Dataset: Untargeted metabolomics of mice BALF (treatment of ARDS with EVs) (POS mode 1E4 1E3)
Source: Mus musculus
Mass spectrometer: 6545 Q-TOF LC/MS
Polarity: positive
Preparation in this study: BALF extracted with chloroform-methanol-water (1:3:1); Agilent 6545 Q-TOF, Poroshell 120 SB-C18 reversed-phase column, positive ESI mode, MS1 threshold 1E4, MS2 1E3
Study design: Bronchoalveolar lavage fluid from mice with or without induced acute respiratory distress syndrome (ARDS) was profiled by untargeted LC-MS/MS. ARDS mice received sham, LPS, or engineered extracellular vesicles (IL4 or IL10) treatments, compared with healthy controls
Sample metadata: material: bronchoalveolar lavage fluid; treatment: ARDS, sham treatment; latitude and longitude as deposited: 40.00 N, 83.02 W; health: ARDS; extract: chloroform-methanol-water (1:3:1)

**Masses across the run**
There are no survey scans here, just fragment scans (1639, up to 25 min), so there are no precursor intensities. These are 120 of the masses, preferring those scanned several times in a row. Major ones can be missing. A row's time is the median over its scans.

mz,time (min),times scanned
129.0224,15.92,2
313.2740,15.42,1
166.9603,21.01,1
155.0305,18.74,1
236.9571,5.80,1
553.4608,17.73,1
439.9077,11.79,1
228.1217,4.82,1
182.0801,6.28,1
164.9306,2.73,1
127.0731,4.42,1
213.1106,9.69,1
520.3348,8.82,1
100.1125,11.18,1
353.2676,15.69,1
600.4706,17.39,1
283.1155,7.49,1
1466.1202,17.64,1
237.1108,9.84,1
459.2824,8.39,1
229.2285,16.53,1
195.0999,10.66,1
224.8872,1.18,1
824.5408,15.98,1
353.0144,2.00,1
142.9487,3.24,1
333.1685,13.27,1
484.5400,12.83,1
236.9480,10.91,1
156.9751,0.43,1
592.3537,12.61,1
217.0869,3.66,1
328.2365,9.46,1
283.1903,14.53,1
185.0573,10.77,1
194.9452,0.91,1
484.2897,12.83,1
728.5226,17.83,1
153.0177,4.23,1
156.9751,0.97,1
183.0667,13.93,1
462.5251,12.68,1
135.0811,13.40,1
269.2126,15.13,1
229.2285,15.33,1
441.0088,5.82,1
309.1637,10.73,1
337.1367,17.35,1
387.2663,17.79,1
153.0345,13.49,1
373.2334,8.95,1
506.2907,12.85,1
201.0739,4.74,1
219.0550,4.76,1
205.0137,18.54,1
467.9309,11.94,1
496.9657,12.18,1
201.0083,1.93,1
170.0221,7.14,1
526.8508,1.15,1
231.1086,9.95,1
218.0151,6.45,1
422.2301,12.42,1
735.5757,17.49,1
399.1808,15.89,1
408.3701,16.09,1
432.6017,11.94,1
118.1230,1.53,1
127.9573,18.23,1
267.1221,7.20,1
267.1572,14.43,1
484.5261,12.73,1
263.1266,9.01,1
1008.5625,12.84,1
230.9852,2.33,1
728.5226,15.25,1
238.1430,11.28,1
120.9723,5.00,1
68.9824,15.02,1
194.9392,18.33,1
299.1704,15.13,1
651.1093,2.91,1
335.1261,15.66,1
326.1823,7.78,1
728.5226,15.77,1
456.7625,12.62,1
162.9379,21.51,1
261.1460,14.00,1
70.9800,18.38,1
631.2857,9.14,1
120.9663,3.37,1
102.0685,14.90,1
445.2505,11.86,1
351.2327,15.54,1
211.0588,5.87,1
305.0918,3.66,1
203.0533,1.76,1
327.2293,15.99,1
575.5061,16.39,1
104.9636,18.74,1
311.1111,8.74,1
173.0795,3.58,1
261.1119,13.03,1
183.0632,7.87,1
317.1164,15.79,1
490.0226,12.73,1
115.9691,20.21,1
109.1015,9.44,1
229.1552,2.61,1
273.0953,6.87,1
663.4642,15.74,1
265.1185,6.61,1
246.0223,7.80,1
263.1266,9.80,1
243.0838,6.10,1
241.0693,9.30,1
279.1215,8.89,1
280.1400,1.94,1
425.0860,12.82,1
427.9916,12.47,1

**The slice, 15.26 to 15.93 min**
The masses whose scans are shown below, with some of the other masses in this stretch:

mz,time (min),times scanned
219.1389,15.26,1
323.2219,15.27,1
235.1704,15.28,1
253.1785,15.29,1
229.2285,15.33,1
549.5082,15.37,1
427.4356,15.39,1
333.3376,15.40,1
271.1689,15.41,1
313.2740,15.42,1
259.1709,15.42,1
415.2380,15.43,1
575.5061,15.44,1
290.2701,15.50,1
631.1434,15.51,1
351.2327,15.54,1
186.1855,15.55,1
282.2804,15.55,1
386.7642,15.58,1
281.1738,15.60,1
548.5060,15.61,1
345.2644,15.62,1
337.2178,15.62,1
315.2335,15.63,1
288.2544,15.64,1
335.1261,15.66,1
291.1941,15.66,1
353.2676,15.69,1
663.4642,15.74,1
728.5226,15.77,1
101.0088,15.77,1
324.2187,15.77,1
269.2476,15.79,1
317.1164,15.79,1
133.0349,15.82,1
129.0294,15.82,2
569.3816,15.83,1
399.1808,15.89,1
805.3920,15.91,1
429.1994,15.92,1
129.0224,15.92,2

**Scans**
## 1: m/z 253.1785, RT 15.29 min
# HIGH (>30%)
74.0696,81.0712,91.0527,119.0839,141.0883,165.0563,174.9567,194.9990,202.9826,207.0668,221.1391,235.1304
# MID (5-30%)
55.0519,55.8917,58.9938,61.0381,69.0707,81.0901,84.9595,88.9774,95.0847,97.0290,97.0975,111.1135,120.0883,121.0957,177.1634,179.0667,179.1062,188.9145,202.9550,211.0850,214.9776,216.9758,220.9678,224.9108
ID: Not annotated.

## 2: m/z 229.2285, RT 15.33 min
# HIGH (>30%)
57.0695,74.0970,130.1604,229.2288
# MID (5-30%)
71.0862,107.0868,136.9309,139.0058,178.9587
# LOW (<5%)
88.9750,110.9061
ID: Ion C13H29N2O+, likely [M+H]+ of C13H28N2O; structure open. (p = 0.98). Likely class: Organic carbonic acids and derivatives.
Candidates for C13H28N2O [M+H]+, with the chance of each: 1-butyl-3-octylurea, CCCCCCCCNC(=O)NCCCC, p=48% | something else, p=52%

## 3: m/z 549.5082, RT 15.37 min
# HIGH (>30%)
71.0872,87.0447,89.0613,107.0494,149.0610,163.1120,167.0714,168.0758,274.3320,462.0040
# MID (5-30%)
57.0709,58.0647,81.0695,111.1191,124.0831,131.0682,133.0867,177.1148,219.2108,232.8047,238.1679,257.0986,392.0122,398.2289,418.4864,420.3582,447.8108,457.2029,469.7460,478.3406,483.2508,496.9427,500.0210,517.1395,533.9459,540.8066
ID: No confident match or formula.

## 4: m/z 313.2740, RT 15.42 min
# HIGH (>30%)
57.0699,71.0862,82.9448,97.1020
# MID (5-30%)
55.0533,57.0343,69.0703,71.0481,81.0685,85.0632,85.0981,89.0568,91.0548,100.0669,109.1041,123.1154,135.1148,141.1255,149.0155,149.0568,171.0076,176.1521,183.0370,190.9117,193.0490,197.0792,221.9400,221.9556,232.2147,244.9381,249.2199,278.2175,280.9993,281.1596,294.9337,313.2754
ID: Ion formula probably C19H37O3+.

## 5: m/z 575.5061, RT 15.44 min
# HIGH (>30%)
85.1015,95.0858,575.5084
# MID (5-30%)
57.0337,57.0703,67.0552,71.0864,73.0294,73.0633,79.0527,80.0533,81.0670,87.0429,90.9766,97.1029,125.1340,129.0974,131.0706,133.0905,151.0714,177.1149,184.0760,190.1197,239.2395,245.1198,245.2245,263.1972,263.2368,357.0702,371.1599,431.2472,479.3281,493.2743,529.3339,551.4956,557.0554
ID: Ion formula probably C37H67O4+.

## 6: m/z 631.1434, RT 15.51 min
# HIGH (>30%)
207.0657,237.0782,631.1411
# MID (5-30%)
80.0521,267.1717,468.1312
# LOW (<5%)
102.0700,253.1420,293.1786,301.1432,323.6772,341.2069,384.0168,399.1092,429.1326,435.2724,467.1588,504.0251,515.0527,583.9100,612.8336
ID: Ion C31H28NaO13+, likely [M+Na]+ of C31H28O13; structure open. Another ion of the same compound would help confirm this. (p = 0.89)

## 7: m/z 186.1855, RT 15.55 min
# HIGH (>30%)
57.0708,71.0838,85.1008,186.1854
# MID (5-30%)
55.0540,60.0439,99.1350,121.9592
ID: Ion C11H24NO+, likely [M+H]+ of C11H23NO; structure open. (p = 0.97).
Candidates for C11H23NO [M+H]+, with the chance of each: N-decylformamide, CCCCCCCCCCNC=O, p=9% | N-decan-2-ylformamide, CCCCCCCCC(C)NC=O, p=4% | something else, p=87%

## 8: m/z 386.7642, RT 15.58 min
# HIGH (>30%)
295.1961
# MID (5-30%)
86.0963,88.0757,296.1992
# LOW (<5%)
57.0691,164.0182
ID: No confident match or formula.

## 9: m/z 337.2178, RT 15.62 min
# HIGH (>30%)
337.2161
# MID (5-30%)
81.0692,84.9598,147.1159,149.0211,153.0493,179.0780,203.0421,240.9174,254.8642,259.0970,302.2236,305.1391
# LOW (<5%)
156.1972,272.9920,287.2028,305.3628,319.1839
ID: Composition C21H30NaO2+; not identified further. Another ion of the same compound would help confirm this.

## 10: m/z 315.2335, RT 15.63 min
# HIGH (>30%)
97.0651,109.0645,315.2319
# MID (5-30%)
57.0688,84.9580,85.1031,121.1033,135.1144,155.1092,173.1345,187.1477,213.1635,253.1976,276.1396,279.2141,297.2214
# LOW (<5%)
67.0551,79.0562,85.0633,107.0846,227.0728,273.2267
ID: [M+H]+ of C21H30O2; best candidate, uncertain: progesterone, CC(=O)C1CCC2C3CCC4=CC(=O)CCC4(C)C3CCC12C. (p = 0.51).
Candidates for C21H30O2 [M+H]+, with the chance of each: progesterone, CC(=O)C1CCC2C3CCC4=CC(=O)CCC4(C)C3CCC12C, p=51% | CC(=O)C1CCC2C1CCC1(C)C2CCC2=CC(=O)CCC21C, p=16% | CC(=O)C1CCC2C3CCC4=CC(=O)CCC4C3(C)CCC12C, p=6% | CC(=O)C1CCC2C3CCC4=CCC(=O)CC4(C)C3CCC12C, p=4% | something else, p=23%

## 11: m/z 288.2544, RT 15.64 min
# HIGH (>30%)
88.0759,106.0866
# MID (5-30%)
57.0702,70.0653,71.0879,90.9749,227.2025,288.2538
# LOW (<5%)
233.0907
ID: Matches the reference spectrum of Lauryl diethanolamide. Formula C16H33NO3, ion [M+H]+, structure CCCCCCCCCCCC(=O)N(CCO)CCO. Chain isomers are possible. (Lipids and lipid-like molecules / Fatty Acyls)

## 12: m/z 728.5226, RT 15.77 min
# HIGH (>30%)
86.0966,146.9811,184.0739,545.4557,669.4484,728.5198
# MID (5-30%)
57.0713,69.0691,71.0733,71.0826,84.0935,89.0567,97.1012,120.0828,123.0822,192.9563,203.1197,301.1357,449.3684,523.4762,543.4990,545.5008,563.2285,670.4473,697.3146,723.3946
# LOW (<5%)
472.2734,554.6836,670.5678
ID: Neutral losses: C3H9N to 669.4484. Ion formula probably C38H76NNaO8P+. (p = 0.86) Likely class: Glycerophospholipids.

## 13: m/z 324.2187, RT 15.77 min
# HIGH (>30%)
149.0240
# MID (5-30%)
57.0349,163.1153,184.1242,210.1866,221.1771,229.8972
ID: Composition C18H30NO4+; not identified further. (p = 0.91) Likely class: Benzene and substituted derivatives.

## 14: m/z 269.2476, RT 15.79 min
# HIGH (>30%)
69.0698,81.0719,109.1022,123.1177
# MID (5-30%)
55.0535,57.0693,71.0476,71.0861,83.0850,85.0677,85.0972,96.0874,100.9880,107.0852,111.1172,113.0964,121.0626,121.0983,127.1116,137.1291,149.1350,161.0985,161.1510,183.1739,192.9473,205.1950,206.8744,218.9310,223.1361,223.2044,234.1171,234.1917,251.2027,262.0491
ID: Neutral losses: C2H6O to 223.2044. Ion C17H33O2+, likely [M+H]+ of C17H32O2; structure open. (p = 0.85)

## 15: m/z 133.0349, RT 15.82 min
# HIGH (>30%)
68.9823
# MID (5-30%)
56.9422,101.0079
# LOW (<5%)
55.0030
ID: Probably not a sample metabolite as such: magnesium adduct ion, MgC3H9O4+. (p = 0.74)

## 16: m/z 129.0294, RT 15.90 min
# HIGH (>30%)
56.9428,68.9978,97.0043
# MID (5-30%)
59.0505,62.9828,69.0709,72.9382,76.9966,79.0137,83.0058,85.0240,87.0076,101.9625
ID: Ion C4H5N2O3+, likely [M+H]+ of C4H4N2O3; structure open. (p = 0.70).
Candidates for C4H4N2O3 [M+H]+, with the chance of each: Barbituric acid, O=C1CC(=O)NC(=O)N1, p=23% | 2-methoxy-1H-imidazole-4,5-dione, COC1=NC(=O)C(=O)N1, p=3% | something else, p=74%

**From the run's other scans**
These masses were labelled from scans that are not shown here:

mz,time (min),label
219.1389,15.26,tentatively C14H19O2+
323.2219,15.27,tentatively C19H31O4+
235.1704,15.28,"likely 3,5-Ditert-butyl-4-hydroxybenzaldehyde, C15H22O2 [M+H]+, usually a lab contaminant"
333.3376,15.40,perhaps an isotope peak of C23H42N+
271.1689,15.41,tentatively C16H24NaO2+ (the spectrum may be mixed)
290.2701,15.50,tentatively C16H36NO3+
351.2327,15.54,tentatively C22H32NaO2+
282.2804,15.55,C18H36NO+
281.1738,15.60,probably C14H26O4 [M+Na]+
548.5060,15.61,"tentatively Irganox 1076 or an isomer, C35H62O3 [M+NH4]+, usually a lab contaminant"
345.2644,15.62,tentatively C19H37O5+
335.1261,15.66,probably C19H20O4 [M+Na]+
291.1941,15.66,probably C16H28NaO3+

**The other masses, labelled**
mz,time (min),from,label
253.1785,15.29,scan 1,unknown
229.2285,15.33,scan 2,probably C13H28N2O [M+H]+
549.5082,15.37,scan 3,unknown
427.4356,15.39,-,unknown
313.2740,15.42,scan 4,tentatively C19H37O3+
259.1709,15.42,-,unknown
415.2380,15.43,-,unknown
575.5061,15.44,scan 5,tentatively C37H67O4+
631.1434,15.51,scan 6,probably C31H28O13 [M+Na]+
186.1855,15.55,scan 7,probably C11H23NO [M+H]+
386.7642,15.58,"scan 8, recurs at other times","unknown (perhaps background, or a peak's tail)"
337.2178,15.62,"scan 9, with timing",probably [M+Na]+ of the molecule that gives 315.2335 (tentatively progesterone)
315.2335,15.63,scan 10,"tentatively progesterone, C21H30O2 [M+H]+"
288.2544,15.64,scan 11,"putatively Lauryl diethanolamide or an isomer, C16H33NO3 [M+H]+, usually a lab contaminant"
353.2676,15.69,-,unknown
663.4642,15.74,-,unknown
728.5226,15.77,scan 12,tentatively C38H76NNaO8P+
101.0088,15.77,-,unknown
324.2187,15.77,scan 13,C18H30NO4+
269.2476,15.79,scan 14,probably C17H32O2 [M+H]+
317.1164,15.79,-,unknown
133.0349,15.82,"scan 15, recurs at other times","probably a magnesium adduct ion (perhaps background, or a peak's tail)"
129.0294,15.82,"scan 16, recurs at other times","probably C4H4N2O3 [M+H]+ (perhaps background, or a peak's tail)"
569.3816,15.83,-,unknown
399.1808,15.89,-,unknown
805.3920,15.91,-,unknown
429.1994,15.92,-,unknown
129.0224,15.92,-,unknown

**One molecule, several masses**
- At 15.63 min, 2 masses probably come from one molecule, tentatively progesterone (C21H30O2): 315.2335 [M+H]+ and 337.2178 [M+Na]+.